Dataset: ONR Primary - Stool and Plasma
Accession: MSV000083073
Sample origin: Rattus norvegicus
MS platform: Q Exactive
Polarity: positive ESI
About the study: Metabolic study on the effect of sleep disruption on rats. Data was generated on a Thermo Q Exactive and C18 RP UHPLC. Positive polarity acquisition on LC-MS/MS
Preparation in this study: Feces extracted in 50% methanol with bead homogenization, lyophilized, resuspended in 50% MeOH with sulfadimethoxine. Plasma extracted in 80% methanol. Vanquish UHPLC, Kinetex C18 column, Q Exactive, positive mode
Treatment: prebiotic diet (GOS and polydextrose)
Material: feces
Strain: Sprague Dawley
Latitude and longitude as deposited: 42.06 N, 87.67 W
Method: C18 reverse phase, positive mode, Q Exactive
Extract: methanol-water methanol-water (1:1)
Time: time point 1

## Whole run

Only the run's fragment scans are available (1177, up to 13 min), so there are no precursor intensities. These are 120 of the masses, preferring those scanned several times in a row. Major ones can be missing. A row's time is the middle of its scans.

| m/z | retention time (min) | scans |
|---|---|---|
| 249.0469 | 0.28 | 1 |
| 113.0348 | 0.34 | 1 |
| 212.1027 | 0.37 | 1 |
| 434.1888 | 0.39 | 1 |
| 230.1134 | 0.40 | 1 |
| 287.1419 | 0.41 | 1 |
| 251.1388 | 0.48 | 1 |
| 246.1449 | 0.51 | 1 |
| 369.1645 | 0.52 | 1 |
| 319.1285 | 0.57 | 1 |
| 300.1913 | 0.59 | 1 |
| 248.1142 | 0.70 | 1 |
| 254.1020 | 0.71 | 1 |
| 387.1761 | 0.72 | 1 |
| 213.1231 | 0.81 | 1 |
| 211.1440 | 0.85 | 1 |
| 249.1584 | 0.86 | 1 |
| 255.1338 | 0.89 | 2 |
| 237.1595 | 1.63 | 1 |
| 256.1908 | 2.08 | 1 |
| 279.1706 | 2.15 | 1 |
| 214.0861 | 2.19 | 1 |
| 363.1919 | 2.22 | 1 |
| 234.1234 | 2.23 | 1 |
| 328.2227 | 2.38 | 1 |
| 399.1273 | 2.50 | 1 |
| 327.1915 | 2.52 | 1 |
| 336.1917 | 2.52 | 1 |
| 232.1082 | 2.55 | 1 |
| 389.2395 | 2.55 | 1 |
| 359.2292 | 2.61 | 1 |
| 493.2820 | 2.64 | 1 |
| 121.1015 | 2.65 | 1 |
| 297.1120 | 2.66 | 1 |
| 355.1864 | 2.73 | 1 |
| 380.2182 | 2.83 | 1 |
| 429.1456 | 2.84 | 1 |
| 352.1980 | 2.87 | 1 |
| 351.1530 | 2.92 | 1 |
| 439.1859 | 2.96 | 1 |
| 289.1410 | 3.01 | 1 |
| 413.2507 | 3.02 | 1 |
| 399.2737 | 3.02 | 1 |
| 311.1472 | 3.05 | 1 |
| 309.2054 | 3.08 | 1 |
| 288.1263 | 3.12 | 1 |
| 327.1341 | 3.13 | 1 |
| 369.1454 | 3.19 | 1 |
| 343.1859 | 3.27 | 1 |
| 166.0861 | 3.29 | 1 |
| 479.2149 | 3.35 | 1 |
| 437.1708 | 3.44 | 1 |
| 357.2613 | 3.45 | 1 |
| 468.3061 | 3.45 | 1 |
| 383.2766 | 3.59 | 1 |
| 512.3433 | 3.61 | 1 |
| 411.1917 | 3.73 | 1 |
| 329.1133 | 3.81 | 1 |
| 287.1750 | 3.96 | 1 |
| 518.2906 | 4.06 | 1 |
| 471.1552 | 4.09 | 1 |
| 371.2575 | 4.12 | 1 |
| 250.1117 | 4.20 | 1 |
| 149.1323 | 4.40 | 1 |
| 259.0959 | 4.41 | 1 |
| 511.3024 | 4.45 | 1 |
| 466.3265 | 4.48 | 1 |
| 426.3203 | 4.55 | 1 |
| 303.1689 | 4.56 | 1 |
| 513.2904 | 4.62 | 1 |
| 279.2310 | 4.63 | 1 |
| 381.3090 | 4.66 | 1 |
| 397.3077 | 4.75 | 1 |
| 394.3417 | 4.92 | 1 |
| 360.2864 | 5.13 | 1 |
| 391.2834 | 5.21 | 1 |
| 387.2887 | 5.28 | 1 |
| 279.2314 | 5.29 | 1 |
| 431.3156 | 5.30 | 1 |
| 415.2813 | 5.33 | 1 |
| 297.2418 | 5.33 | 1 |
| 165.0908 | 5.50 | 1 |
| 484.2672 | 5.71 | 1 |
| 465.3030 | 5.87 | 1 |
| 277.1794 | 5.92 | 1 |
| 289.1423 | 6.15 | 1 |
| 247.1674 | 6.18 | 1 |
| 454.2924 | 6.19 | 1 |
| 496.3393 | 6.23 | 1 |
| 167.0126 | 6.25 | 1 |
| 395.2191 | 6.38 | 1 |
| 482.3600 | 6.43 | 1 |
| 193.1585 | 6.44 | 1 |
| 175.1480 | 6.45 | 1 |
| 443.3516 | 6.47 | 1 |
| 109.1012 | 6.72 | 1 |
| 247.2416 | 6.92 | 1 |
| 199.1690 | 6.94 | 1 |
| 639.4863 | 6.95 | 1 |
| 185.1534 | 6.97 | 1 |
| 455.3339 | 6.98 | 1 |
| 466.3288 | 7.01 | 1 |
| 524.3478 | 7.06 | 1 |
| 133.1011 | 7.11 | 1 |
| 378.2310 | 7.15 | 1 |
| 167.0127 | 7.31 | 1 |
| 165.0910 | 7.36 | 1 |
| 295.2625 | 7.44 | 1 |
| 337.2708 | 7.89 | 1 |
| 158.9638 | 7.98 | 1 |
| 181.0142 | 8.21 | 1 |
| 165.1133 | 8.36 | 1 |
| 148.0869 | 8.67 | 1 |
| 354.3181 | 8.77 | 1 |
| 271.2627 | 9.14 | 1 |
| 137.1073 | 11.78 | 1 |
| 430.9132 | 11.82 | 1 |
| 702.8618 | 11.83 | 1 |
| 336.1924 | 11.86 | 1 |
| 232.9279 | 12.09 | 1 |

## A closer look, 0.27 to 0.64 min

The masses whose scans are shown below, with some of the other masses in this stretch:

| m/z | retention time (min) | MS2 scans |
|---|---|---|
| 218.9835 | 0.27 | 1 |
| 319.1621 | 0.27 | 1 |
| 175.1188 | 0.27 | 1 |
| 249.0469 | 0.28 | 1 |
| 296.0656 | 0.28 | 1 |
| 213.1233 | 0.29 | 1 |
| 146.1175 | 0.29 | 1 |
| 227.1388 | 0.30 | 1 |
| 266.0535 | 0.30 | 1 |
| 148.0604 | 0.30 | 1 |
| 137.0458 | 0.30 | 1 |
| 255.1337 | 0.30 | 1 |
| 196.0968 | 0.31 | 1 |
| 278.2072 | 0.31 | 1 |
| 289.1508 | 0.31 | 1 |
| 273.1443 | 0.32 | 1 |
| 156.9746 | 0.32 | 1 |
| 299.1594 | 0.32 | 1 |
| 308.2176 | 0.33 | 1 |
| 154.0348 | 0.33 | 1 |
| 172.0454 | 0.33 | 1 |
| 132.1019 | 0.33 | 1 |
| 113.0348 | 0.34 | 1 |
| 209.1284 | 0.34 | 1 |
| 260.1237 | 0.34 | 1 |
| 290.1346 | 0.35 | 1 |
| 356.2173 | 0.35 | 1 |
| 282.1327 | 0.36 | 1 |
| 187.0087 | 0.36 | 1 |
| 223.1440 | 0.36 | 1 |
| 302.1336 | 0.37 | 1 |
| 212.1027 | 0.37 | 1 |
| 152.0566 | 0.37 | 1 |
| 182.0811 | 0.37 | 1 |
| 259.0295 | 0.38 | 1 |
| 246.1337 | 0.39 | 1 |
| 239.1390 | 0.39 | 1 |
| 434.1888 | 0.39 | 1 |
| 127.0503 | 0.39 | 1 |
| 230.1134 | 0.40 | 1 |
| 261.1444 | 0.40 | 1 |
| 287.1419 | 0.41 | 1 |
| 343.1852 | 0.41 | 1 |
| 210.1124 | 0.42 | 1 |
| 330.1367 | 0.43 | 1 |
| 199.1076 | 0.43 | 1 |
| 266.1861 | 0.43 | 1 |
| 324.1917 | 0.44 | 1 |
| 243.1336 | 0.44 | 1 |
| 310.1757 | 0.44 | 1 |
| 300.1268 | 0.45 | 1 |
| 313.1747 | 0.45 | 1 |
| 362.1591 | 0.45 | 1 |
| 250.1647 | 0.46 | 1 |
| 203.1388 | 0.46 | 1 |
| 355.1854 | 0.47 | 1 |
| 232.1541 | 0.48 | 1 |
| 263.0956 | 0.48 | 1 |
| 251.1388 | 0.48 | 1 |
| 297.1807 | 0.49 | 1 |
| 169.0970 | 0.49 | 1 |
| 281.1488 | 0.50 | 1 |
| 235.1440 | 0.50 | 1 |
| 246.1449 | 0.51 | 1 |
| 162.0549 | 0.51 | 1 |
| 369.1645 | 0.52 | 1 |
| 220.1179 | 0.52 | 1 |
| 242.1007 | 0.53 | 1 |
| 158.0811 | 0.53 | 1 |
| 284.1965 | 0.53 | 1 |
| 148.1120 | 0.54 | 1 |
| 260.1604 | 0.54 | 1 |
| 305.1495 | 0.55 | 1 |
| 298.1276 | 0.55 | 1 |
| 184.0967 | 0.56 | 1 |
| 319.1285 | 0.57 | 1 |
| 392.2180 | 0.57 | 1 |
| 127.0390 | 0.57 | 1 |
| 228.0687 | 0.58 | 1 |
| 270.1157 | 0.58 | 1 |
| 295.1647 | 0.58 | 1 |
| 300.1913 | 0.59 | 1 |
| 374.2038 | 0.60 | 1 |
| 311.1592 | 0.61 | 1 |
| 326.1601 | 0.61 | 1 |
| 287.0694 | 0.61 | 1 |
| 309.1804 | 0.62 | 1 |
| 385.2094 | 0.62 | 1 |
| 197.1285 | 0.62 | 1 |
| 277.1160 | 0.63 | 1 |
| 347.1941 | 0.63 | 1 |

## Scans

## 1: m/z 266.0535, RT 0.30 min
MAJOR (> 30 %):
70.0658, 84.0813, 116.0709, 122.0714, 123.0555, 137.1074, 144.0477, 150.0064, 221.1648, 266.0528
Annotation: Tentatively Deoxycytidine, N=c1ccn(C2CC(O)C(CO)O2)c(O)n1 (C9H13N3O4, [M+K]+). Confidence 0.58.
Candidates for C9H13N3O4 [M+K]+, with the chance of each:
Deoxycytidine, N=c1ccn(C2CC(O)C(CO)O2)c(O)n1, p=0.58
other, p=0.42
Annotated peaks:
m/z 70.0658 C4H8N+
m/z 84.0813 C5H10N+
m/z 116.0709 C5H10NO2+
m/z 122.0714 C6H8N3+
m/z 123.0555 C6H7N2O+
m/z 137.1074 C8H13N2+
m/z 150.0064 C4H5KN3O+
m/z 266.0528 C9H13KN3O4+ precursor

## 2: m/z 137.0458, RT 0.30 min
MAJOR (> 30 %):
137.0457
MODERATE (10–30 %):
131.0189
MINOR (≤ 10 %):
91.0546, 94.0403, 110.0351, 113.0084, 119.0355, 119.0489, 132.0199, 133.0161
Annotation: Ion C5H5N4O+, likely [M+H]+ of C5H4N4O; structure open.

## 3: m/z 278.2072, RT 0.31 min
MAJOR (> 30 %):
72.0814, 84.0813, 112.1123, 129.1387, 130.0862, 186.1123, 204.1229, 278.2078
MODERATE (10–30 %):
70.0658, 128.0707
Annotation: Ion C12H28N3O4+, likely [M+H]+ of C12H27N3O4; structure open. Confidence 0.73.
Candidates for C12H27N3O4 [M+H]+, with the chance of each:
NCCCNCCCCNCC(=O)C(O)C(O)CO (in silico), p=0.07
NCCCNCCCCNC(=O)CC(O)C(O)CO (in silico), p=0.05
other, p=0.88
Annotated peaks:
m/z 70.0658 C4H8N+
m/z 72.0814 C4H10N+
m/z 84.0813 C5H10N+
m/z 112.1123 C7H14N+
m/z 128.0707 C6H10NO2+
m/z 129.1387 C7H17N2+
m/z 130.0862 C6H12NO2+
m/z 186.1123 C9H16NO3+
m/z 204.1229 C9H18NO4+ loss of C3H10N2
m/z 278.2078 C12H28N3O4+ precursor

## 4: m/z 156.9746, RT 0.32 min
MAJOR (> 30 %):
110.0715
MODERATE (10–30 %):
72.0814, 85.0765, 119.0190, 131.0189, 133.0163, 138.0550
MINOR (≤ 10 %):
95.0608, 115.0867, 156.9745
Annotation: Unassigned.

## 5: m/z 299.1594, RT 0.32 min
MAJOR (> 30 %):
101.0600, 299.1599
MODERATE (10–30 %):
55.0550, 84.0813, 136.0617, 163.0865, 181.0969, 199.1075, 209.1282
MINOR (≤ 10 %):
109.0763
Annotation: Tentative composition C14H23N2O5+. This spectrum alone may not be enough to confirm it. Confidence 0.54.
Annotated peaks:
m/z 55.0550 C4H7+
m/z 84.0813 C5H10N+
m/z 101.0600 C5H9O2+
m/z 109.0763 C6H9N2+
m/z 163.0865 C9H11N2O+
m/z 181.0969 C9H13N2O2+
m/z 199.1075 C9H15N2O3+
m/z 209.1282 C11H17N2O2+ loss of C3H6O3
m/z 299.1599 C14H23N2O5+ precursor

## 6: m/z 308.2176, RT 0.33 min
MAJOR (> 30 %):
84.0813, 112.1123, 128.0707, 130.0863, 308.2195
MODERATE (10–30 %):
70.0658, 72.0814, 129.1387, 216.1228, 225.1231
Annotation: Ion C13H30N3O5+, likely [M+H]+ of C13H29N3O5; structure open. This scan alone may not settle the call. Confidence 0.88.
Annotated peaks:
m/z 70.0658 C4H8N+
m/z 72.0814 C4H10N+
m/z 84.0813 C5H10N+
m/z 112.1123 C7H14N+
m/z 128.0707 C6H10NO2+
m/z 129.1387 C7H17N2+
m/z 130.0863 C6H12NO2+
m/z 216.1228 C10H18NO4+
m/z 308.2195 C13H30N3O5+ precursor

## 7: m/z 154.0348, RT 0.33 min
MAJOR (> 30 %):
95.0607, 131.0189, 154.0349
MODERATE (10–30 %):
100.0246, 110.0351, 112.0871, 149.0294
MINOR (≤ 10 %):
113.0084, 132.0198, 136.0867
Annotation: By mass alone: 110.0351 C4H4N3O+.

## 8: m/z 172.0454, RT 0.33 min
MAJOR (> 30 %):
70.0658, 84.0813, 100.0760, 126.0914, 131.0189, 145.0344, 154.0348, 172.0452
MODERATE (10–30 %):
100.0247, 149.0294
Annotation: Neutral losses: H2O to 154.0348, HCN to 145.0344.

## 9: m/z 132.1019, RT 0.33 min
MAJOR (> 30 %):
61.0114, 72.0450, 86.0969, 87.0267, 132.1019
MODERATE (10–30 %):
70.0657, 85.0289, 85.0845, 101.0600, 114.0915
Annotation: Ion C6H14NO2+, likely [M+H]+ of C6H13NO2; structure open. Confidence 0.76.
Annotated peaks:
m/z 70.0657 C4H8N+ loss of C2H6O2
m/z 72.0450 C3H6NO+ loss of C3H8O
m/z 86.0969 C5H12N+ loss of CH2O2
m/z 101.0600 C5H9O2+ loss of CH5N
m/z 114.0915 C6H12NO+ loss of H2O
m/z 132.1019 C6H14NO2+ precursor

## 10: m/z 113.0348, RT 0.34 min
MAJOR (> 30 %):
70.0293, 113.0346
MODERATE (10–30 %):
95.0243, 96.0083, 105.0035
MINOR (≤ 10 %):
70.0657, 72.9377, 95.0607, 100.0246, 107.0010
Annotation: Likely Uracil, O=c1cc[nH]c(=O)[nH]1 (C4H4N2O2, [M+H]+). Confidence 0.75.
Candidates for C4H4N2O2 [M+H]+, with the chance of each:
Uracil, O=c1cc[nH]c(=O)[nH]1, p=0.75
other, p=0.25
Annotated peaks:
m/z 70.0293 C3H4NO+ loss of HNCO
m/z 95.0243 C4H3N2O+ loss of H2O
m/z 96.0083 C4H2NO2+ loss of NH3
m/z 113.0346 C4H5N2O2+ precursor

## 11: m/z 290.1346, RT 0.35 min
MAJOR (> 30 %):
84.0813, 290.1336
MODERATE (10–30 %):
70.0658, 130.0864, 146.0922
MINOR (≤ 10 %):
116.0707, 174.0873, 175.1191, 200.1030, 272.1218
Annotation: Tentative composition C11H20N3O6+. This scan alone may not settle the call. Confidence 0.75.
Annotated peaks:
m/z 70.0658 C4H8N+
m/z 84.0813 C5H10N+
m/z 116.0707 C5H10NO2+
m/z 130.0864 C6H12NO2+
m/z 146.0922 C5H12N3O2+
m/z 174.0873 C6H12N3O3+
m/z 200.1030 C8H14N3O3+ loss of C3H6O3
m/z 290.1336 C11H20N3O6+ precursor

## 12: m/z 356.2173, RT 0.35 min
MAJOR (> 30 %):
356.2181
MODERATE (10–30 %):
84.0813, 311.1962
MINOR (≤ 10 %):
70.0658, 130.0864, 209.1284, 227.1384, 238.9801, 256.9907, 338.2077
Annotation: Ion C17H30N3O5+, likely [M+H]+ of C17H29N3O5; structure open. Confidence 0.77. Class: Carboxylic acids and derivatives.
Candidates for C17H29N3O5 [M+H]+, with the chance of each:
NC(CCCCN=C1CNCC(CC=CCC(=O)O)C1CO)C(=O)O (in silico), p=0.15
other, p=0.85
Annotated peaks:
m/z 70.0658 C4H8N+
m/z 84.0813 C5H10N+
m/z 130.0864 C6H12NO2+
m/z 209.1284 C11H17N2O2+
m/z 227.1384 C11H19N2O3+
m/z 311.1962 C16H27N2O4+ loss of CH3NO
m/z 338.2077 C17H28N3O4+ loss of H2O
m/z 356.2181 C17H30N3O5+ precursor

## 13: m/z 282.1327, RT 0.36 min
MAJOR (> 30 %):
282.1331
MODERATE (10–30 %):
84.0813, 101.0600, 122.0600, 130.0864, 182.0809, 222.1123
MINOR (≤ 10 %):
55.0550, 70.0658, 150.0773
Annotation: Tentative composition C14H20NO5+. This scan alone may not settle the call. Confidence 0.65.
Annotated peaks:
m/z 55.0550 C4H7+
m/z 70.0658 C4H8N+
m/z 84.0813 C5H10N+
m/z 101.0600 C5H9O2+
m/z 122.0600 C7H8NO+
m/z 130.0864 C6H12NO2+
m/z 182.0809 C9H12NO3+
m/z 222.1123 C12H16NO3+ loss of C2H4O2
m/z 282.1331 C14H20NO5+ precursor

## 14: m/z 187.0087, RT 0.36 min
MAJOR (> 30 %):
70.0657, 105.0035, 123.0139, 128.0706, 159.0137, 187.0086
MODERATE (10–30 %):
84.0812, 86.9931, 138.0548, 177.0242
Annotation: Neutral losses: CO to 159.0137.

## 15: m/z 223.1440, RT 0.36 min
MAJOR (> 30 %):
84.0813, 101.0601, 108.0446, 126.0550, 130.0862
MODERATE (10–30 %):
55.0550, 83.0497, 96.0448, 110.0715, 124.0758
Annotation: Tentative composition C12H19N2O2+. Confidence 0.69.
Annotated peaks:
m/z 55.0550 C4H7+
m/z 83.0497 C5H7O+
m/z 84.0813 C5H10N+
m/z 96.0448 C5H6NO+
m/z 101.0601 C5H9O2+
m/z 108.0446 C6H6NO+
m/z 124.0758 C7H10NO+ loss of C5H9NO
m/z 126.0550 C6H8NO2+ loss of C6H11N
m/z 130.0862 C6H12NO2+ loss of C6H7N

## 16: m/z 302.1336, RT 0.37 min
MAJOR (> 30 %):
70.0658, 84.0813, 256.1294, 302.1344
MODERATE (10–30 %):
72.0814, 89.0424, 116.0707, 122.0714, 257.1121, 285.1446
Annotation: Ion C12H20N3O6+, likely [M+H]+ of C12H19N3O6; structure open. Confidence 0.79.
Candidates for C12H19N3O6 [M+H]+, with the chance of each:
Glypromate, NCC(=O)N1CCCC1C(=O)NC(CCC(=O)O)C(=O)O, p=0.40
Pro-Asp-Ala, CC(NC(=O)C(CC(=O)O)NC(=O)C1CCCN1)C(=O)O, p=0.04
other, p=0.56
Annotated peaks:
m/z 70.0658 C4H8N+
m/z 72.0814 C4H10N+
m/z 84.0813 C5H10N+
m/z 116.0707 C5H10NO2+
m/z 122.0714 C6H8N3+
m/z 256.1294 C11H18N3O4+ loss of CH2O2
m/z 302.1344 C12H20N3O6+ precursor

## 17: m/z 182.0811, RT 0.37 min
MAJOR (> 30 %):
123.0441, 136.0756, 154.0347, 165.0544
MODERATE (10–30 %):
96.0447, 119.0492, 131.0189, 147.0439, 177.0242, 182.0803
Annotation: Likely Tyrosine, NC(Cc1ccc(O)cc1)C(=O)O (C9H11NO3, [M+H]+). Confidence 0.81.
Candidates for C9H11NO3 [M+H]+, with the chance of each:
Tyrosine, NC(Cc1ccc(O)cc1)C(=O)O, p=0.81
other, p=0.19
Annotated peaks:
m/z 96.0447 C5H6NO+ loss of C4H6O2
m/z 119.0492 C8H7O+ loss of CH5NO2
m/z 123.0441 C7H7O2+ loss of C2H5NO
m/z 136.0756 C8H10NO+ tyrosine immonium
m/z 147.0439 C9H7O2+ loss of H2O + NH3
m/z 165.0544 C9H9O3+ loss of NH3
m/z 182.0803 C9H12NO3+ precursor

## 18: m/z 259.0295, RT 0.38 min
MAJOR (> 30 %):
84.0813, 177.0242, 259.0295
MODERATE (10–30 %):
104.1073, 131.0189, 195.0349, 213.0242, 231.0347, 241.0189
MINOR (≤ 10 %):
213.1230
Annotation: Neutral losses: H2O to 241.0189, CO to 231.0347, CH2O2 to 213.0242. Formula candidates: C10H12ClN2O2S+, score 0.83; C9H12N2O3PS+, score 0.17. The first would be C10H11ClN2O2S as [M+H]+. If C10H12ClN2O2S+: fragment formulas: 241.0189 C10H10ClN2OS+, 231.0347 C9H12ClN2OS+, 213.0242 C9H10ClN2S+, 177.0242 C6H10ClN2S+, 84.0813 C5H10N+.

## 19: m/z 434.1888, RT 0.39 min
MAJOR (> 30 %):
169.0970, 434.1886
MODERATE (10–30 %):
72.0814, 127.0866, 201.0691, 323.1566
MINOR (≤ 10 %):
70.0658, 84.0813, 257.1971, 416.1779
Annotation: Ion C17H32N5O4S2+, likely [M+H]+ of C17H31N5O4S2; structure open. Confidence 0.87. Class: Carboxylic acids and derivatives.
Annotated peaks:
m/z 70.0658 C4H8N+
m/z 72.0814 C4H10N+
m/z 84.0813 C5H10N+
m/z 127.0866 C6H11N2O+
m/z 169.0970 C8H13N2O2+
m/z 201.0691 C8H13N2O2S+
m/z 257.1971 C12H25N4O2+
m/z 323.1566 C12H27N4O2S2+
m/z 416.1779 C17H30N5O3S2+ loss of H2O
m/z 434.1886 C17H32N5O4S2+ precursor

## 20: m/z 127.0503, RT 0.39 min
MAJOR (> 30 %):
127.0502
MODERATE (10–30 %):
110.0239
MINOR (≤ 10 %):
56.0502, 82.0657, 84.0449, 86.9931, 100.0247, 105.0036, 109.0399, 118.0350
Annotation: Likely Thymine, Cc1cnc(O)nc1O (C5H6N2O2, [M+H]+). Confidence 0.87.
Candidates for C5H6N2O2 [M+H]+, with the chance of each:
Thymine, Cc1cnc(O)nc1O, p=0.87
other, p=0.13
Annotated peaks:
m/z 56.0502 C3H6N+ loss of C2HNO2
m/z 84.0449 C4H6NO+ loss of HNCO
m/z 109.0399 C5H5N2O+ loss of H2O
m/z 110.0239 C5H4NO2+ loss of NH3
m/z 127.0502 C5H7N2O2+ precursor

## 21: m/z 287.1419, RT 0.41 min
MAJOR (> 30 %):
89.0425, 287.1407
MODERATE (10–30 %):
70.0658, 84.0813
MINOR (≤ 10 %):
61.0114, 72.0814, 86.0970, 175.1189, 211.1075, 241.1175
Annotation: Tentative composition C13H23N2O3S+. Confidence 0.66.
Annotated peaks:
m/z 61.0114 C2H5S+
m/z 70.0658 C4H8N+
m/z 72.0814 C4H10N+
m/z 84.0813 C5H10N+
m/z 86.0970 C5H12N+
m/z 89.0425 C4H9S+
m/z 211.1075 C10H15N2O3+ loss of C3H8S
m/z 287.1407 C13H23N2O3S+ precursor

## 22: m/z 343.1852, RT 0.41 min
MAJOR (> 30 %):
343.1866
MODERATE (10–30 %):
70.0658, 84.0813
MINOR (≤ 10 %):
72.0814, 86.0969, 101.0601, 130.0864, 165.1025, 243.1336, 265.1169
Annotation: Formula candidates: C16H27N2O6+, score 0.77. The first would be C16H26N2O6 as [M+H]+. If C16H27N2O6+: assigned product ions: 243.1336 C11H19N2O4+, 165.1025 C9H13N2O+, 130.0864 C6H12NO2+, 101.0601 C5H9O2+, 86.0969 C5H12N+, 84.0813 C5H10N+, 72.0814 C4H10N+, 70.0658 C4H8N+.

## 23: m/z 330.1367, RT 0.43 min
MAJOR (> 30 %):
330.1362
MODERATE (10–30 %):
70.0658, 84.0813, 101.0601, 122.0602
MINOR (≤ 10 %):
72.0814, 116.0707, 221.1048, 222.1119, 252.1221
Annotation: By mass alone: 122.0602 C7H8NO+, 116.0707 C5H10NO2+, 101.0601 C5H9O2+, 84.0813 C5H10N+, 72.0814 C4H10N+, 70.0658 C4H8N+. Commonly read as 84.0813 (lysine or pipecolate immonium), 70.0658 (proline immonium), though other structures fit. Formula candidates: C15H24NO5S+, score 0.34.

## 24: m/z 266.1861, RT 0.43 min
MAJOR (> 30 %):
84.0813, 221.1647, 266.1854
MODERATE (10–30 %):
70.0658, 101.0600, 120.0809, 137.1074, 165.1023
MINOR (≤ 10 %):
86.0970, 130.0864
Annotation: Tentative composition C14H24N3O2+. This ion alone may not settle the call. Confidence 0.52.
Annotated peaks:
m/z 70.0658 C4H8N+
m/z 84.0813 C5H10N+
m/z 86.0970 C5H12N+
m/z 101.0600 C5H9O2+
m/z 120.0809 C8H10N+
m/z 130.0864 C6H12NO2+
m/z 137.1074 C8H13N2+
m/z 165.1023 C9H13N2O+
m/z 221.1647 C13H21N2O+ loss of CH3NO
m/z 266.1854 C14H24N3O2+ precursor

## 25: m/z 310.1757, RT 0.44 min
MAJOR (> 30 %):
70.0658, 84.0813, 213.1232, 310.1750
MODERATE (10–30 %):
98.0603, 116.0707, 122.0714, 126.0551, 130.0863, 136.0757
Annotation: Tentatively Pro-Pro-Pro, O=C(O)C1CCCN1C(=O)C1CCCN1C(=O)C1CCCN1 or a related isomer (C15H23N3O4, [M+H]+). Confidence 0.69.
Annotated peaks:
m/z 70.0658 C4H8N+
m/z 84.0813 C5H10N+
m/z 98.0603 C5H8NO+
m/z 116.0707 C5H10NO2+
m/z 122.0714 C6H8N3+
m/z 126.0551 C6H8NO2+
m/z 130.0863 C6H12NO2+
m/z 136.0757 C8H10NO+
m/z 213.1232 C10H17N2O3+ loss of C5H7NO
m/z 310.1750 C15H24N3O4+ precursor

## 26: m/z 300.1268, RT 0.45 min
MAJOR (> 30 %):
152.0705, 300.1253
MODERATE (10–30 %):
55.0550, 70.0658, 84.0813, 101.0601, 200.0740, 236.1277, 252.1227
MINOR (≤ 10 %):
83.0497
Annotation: By mass alone: 101.0601 C5H9O2+, 84.0813 C5H10N+, 83.0497 C5H7O+, 70.0658 C4H8N+, 55.0550 C4H7+. Commonly read as 84.0813 (lysine or pipecolate immonium), 70.0658 (proline immonium), though other structures fit. Formula candidates: C14H22NO4S+, score 0.41.

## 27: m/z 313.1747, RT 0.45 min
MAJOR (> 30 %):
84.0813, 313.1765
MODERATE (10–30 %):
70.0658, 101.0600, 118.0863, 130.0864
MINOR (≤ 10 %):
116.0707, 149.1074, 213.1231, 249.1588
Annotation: Neutral losses: CH2O2 + H2O to 249.1588. Formula candidates: C15H25N2O5+, score 0.77. The first would be C15H24N2O5 as [M+H]+. If C15H25N2O5+: assigned product ions: 213.1231 C10H17N2O3+, 149.1074 C9H13N2+, 130.0864 C6H12NO2+, 118.0863 C5H12NO2+, 116.0707 C5H10NO2+, 101.0600 C5H9O2+, 84.0813 C5H10N+, 70.0658 C4H8N+.

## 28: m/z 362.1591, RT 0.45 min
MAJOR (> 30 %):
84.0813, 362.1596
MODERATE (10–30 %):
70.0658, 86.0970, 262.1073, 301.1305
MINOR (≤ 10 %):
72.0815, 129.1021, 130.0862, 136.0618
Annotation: Tentative composition C19H24NO6+. This scan alone may not settle the call. Confidence 0.75.
Annotated peaks:
m/z 70.0658 C4H8N+
m/z 72.0815 C4H10N+
m/z 84.0813 C5H10N+
m/z 86.0970 C5H12N+
m/z 130.0862 C6H12NO2+
m/z 262.1073 C14H16NO4+
m/z 301.1305 C17H19NO4+•
m/z 362.1596 C19H24NO6+ precursor

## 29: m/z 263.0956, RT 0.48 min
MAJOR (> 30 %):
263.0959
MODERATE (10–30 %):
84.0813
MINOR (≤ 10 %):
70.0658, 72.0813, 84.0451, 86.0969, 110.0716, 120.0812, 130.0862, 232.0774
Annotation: Likely Thiochrome, CC1=C(CCO)SC2=Nc3nc(C)ncc3CN21 (C12H14N4OS, [M+H]+). This scan alone may not settle the call. Confidence 0.86.
Candidates for C12H14N4OS [M+H]+, with the chance of each:
Thiochrome, CC1=C(CCO)SC2=Nc3nc(C)ncc3CN21, p=0.86
other, p=0.14
Annotated peaks:
m/z 70.0658 C4H8N+
m/z 72.0813 C4H10N+
m/z 84.0451 C4H6NO+
m/z 84.0813 C5H10N+
m/z 110.0716 C5H8N3+
m/z 120.0812 C8H10N+
m/z 232.0774 C11H12N4S+•
m/z 263.0959 C12H15N4OS+ precursor

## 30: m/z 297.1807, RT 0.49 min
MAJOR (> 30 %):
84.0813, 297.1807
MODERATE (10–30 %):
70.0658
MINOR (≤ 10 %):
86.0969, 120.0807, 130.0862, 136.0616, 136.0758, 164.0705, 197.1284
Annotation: By mass alone: 136.0758 C8H10NO+, 120.0807 C8H10N+, 86.0969 C5H12N+, 84.0813 C5H10N+, 70.0658 C4H8N+. Commonly read as 136.0758 (tyrosine immonium), 120.0807 (phenylalanine immonium), 84.0813 (lysine or pipecolate immonium), though other structures fit. Formula candidates: C15H25N2O4+, score 0.42.

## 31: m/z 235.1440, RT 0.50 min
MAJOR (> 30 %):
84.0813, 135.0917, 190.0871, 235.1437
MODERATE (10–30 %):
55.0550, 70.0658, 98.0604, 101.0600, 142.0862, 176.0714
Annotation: Tentative composition C13H19N2O2+. This ion alone may not settle the call. Confidence 0.89.
Annotated peaks:
m/z 55.0550 C4H7+
m/z 70.0658 C4H8N+
m/z 84.0813 C5H10N+
m/z 98.0604 C5H8NO+
m/z 101.0600 C5H9O2+
m/z 135.0917 C8H11N2+
m/z 142.0862 C7H12NO2+ loss of C6H7N
m/z 176.0714 C10H10NO2+ loss of C3H9N
m/z 190.0871 C11H12NO2+ loss of C2H7N
m/z 235.1437 C13H19N2O2+ precursor

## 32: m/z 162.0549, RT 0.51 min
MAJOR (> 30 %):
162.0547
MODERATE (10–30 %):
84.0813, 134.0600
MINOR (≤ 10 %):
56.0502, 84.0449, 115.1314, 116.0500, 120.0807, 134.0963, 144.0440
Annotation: Ion C9H8NO2+, likely [M+H]+ of C9H7NO2; structure open.

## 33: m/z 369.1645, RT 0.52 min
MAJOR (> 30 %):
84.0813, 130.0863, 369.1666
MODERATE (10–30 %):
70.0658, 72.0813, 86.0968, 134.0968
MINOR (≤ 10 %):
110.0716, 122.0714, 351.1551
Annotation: Formula candidates: C17H25N2O7+, score 0.82. The first would be C17H24N2O7 as [M+H]+. If C17H25N2O7+: fragments: 351.1551 C17H23N2O6+, 134.0968 C9H12N+, 130.0863 C6H12NO2+, 86.0968 C5H12N+, 84.0813 C5H10N+, 72.0813 C4H10N+, 70.0658 C4H8N+. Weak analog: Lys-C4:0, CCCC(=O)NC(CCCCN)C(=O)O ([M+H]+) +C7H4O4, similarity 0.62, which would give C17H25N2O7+.

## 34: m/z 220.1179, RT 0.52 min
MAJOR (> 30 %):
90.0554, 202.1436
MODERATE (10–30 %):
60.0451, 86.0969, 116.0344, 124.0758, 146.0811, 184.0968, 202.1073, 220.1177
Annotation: Likely pantothenic acid, CC(C)(CO)C(O)C(=O)NCCC(=O)O (C9H17NO5, [M+H]+). Confidence 0.84.
Candidates for C9H17NO5 [M+H]+, with the chance of each:
pantothenic acid, CC(C)(CO)C(O)C(=O)NCCC(=O)O, p=0.84
other, p=0.16
Annotated peaks:
m/z 60.0451 C2H6NO+
m/z 86.0969 C5H12N+
m/z 90.0554 C3H8NO2+
m/z 116.0344 C4H6NO3+ (piece *C(=O)NCCC(=O)O)
m/z 124.0758 C7H10NO+
m/z 146.0811 C6H12NO3+ (piece *NC(=O)C(O)C(C)(C)CO)
m/z 184.0968 C9H14NO3+ loss of 2 H2O
m/z 202.1073 C9H16NO4+ loss of H2O
m/z 220.1177 C9H18NO5+ precursor

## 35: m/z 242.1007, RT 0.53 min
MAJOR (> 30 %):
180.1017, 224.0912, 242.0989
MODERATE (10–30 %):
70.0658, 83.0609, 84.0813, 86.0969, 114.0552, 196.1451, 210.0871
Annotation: Comes out with scan 34, and together they fit one molecule, C9H17NO5, as [M+H]+ there and [M+Na]+ here. The ion is then C9H17NNaO5+.

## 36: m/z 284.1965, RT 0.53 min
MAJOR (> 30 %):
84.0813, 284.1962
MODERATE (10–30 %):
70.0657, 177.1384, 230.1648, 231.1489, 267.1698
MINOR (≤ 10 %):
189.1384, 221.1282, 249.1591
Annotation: Tentative composition C14H26N3O3+. This scan alone may not settle the call. Confidence 0.75.
Annotated peaks:
m/z 70.0657 C4H8N+
m/z 84.0813 C5H10N+
m/z 177.1384 C11H17N2+
m/z 189.1384 C12H17N2+
m/z 221.1282 C12H17N2O2+
m/z 230.1648 C14H20N3+ loss of 3 H2O
m/z 231.1489 C14H19N2O+ loss of 2 H2O + NH3
m/z 249.1591 C14H21N2O2+ loss of H2O + NH3
m/z 267.1698 C14H23N2O3+ loss of NH3
m/z 284.1962 C14H26N3O3+ precursor

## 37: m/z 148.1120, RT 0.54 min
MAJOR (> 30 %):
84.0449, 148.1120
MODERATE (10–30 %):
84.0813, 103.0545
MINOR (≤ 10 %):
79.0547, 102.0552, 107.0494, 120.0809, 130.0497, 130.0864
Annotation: Tentative composition C10H14N+. This ion alone may not settle the call.

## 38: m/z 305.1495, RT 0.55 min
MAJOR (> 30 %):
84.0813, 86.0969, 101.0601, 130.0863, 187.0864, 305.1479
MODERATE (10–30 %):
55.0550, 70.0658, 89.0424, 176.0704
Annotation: Formula candidates: C16H21N2O4+, score 0.51. The first would be C16H20N2O4 as [M+H]+. If C16H21N2O4+: fragment formulas: 187.0864 C11H11N2O+, 176.0704 C10H10NO2+, 130.0863 C6H12NO2+, 101.0601 C5H9O2+, 86.0969 C5H12N+, 84.0813 C5H10N+, 70.0658 C4H8N+, 55.0550 C4H7+.

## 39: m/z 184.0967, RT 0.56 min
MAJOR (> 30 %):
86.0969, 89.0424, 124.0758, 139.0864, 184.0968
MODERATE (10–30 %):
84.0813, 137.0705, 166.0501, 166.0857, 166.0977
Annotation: Appears at about the same time as scan 34, and together they fit one molecule, C9H17NO5, as [M+H]+ there and [M+H-2H2O]+ here. That would make the ion C9H14NO3+.

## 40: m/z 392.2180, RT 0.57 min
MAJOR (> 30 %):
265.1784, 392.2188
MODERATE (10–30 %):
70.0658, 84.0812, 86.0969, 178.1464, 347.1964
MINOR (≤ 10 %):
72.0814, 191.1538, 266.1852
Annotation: Neutral losses: CH3NO to 347.1964. By mass alone: 86.0969 C5H12N+, 84.0812 C5H10N+, 72.0814 C4H10N+, 70.0658 C4H8N+. Commonly read as 86.0969 (leucine or isoleucine immonium), 84.0812 (lysine or pipecolate immonium), 70.0658 (proline immonium), though other structures fit. Formula candidates: C20H30N3O5+, score 0.48.

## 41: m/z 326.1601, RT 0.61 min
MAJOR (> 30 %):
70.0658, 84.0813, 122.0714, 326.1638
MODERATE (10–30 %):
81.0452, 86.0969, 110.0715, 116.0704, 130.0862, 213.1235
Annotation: By mass alone: 130.0862 C6H12NO2+, 122.0714 C6H8N3+, 116.0704 C5H10NO2+, 110.0715 C5H8N3+, 86.0969 C5H12N+, 84.0813 C5H10N+, 81.0452 C4H5N2+, 70.0658 C4H8N+. Commonly read as 86.0969 (leucine or isoleucine immonium), 84.0813 (lysine or pipecolate immonium), 70.0658 (proline immonium), though other structures fit. Formula candidates: C17H20N5O2+, score 0.18.

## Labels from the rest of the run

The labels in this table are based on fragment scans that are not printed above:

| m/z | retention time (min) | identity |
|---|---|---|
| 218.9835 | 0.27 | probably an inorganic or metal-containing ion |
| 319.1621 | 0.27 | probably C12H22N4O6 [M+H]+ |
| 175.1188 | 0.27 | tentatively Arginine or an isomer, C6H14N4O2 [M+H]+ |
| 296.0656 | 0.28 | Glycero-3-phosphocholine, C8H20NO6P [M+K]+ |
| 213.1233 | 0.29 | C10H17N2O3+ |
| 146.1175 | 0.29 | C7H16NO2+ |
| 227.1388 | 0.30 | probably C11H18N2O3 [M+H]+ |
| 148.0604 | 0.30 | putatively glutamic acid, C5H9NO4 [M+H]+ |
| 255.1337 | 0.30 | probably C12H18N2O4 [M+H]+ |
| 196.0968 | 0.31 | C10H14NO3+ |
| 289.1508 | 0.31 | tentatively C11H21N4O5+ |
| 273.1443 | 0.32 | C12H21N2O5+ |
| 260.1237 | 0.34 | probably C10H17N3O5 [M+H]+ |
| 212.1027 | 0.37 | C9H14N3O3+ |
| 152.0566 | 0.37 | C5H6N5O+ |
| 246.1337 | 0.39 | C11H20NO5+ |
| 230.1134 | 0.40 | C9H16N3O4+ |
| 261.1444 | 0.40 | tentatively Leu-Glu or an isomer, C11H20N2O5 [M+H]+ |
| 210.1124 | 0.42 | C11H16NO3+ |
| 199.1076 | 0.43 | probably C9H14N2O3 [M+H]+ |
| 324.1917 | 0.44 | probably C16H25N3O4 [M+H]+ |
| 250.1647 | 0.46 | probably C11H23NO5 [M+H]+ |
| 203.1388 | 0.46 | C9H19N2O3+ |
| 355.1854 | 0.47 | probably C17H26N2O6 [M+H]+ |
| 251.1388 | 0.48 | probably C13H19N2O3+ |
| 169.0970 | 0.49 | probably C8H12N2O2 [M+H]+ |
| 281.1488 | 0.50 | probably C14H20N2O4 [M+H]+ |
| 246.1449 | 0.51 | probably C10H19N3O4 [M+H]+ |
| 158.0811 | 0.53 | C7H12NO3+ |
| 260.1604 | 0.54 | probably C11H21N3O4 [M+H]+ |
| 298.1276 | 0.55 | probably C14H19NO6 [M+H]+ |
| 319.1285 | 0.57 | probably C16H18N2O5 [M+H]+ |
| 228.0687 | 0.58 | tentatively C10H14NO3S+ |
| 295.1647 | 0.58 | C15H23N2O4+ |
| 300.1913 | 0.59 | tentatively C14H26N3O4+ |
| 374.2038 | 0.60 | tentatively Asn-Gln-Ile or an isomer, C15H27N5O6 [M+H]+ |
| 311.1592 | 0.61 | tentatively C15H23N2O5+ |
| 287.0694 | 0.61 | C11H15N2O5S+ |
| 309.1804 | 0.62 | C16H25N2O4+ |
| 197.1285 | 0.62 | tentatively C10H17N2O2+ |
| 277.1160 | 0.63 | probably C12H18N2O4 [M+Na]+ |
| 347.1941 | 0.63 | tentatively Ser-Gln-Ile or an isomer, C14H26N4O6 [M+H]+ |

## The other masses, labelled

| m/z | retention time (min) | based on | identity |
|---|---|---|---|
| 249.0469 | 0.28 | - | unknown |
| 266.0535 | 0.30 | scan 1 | tentatively Deoxycytidine, C9H13N3O4 [M+K]+ |
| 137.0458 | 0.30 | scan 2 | probably C5H4N4O [M+H]+ |
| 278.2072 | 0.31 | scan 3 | probably C12H27N3O4 [M+H]+ |
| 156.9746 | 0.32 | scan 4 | unknown |
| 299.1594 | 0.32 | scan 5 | tentatively C14H23N2O5+ |
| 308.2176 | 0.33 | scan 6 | probably C13H29N3O5 [M+H]+ |
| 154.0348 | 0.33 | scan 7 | unknown |
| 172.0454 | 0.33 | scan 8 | unknown |
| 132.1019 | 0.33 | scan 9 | probably C6H13NO2 [M+H]+ |
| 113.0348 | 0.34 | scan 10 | likely Uracil, C4H4N2O2 [M+H]+ |
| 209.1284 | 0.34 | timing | probably [M+H-H2O]+ of the molecule that gives 227.1388 (C11H18N2O3) |
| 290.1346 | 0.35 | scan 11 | tentatively C11H20N3O6+ |
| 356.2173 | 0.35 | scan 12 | probably C17H29N3O5 [M+H]+ |
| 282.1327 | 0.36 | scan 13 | tentatively C14H20NO5+ |
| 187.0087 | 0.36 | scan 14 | unknown |
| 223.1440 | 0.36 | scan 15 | tentatively C12H19N2O2+ |
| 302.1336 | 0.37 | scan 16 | probably C12H19N3O6 [M+H]+ |
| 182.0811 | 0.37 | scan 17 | likely Tyrosine, C9H11NO3 [M+H]+ |
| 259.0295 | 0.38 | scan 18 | unknown |
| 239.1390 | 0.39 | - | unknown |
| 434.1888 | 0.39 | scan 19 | probably C17H31N5O4S2 [M+H]+ |
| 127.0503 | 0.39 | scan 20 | likely Thymine, C5H6N2O2 [M+H]+ |
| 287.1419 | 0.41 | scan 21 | tentatively C13H23N2O3S+ |
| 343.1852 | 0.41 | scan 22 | unknown |
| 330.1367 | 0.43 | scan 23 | unknown |
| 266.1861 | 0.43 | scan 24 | tentatively C14H24N3O2+ |
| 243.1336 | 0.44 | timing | probably [M+H-H2O]+ of the molecule that gives 261.1444 (tentatively Leu-Glu or an isomer) |
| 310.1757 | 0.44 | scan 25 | tentatively Pro-Pro-Pro or an isomer, C15H23N3O4 [M+H]+ |
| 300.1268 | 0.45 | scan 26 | unknown |
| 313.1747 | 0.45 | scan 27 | unknown |
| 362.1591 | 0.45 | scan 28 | tentatively C19H24NO6+ |
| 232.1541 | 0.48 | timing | probably [M+H-H2O]+ of the molecule that gives 250.1647 (C11H23NO5) |
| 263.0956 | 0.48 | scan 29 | likely Thiochrome, C12H14N4OS [M+H]+ |
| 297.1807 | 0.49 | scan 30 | unknown |
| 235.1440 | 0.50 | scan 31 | tentatively C13H19N2O2+ |
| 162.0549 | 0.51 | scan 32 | probably C9H7NO2 [M+H]+ |
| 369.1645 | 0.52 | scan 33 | unknown |
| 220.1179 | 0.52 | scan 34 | likely pantothenic acid, C9H17NO5 [M+H]+ |
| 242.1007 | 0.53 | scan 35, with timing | probably [M+Na]+ of the molecule that gives 220.1179 (likely pantothenic acid) |
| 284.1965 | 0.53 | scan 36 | tentatively C14H26N3O3+ |
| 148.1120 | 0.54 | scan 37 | tentatively C10H14N+ |
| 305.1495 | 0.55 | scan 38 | unknown |
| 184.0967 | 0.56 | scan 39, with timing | probably [M+H-2H2O]+ of the molecule that gives 220.1179 (likely pantothenic acid) |
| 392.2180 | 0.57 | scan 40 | unknown |
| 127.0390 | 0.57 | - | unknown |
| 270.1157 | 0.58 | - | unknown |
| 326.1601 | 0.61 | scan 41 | unknown |
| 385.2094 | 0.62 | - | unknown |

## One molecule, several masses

- At 0.30 min, 2 masses probably come from one molecule, C11H18N2O3: 227.1388 [M+H]+ and 209.1284 [M+H-H2O]+.
- At 0.40 min, 2 masses probably come from one molecule, tentatively Leu-Glu or an isomer (C11H20N2O5): 261.1444 [M+H]+ and 243.1336 [M+H-H2O]+.
- At 0.46 min, 2 masses probably come from one molecule, C11H23NO5: 250.1647 [M+H]+ and 232.1541 [M+H-H2O]+.
- At 0.52 min, 3 masses probably come from one molecule, likely pantothenic acid (C9H17NO5): 220.1179 [M+H]+, 242.1007 [M+Na]+ and 184.0967 [M+H-2H2O]+.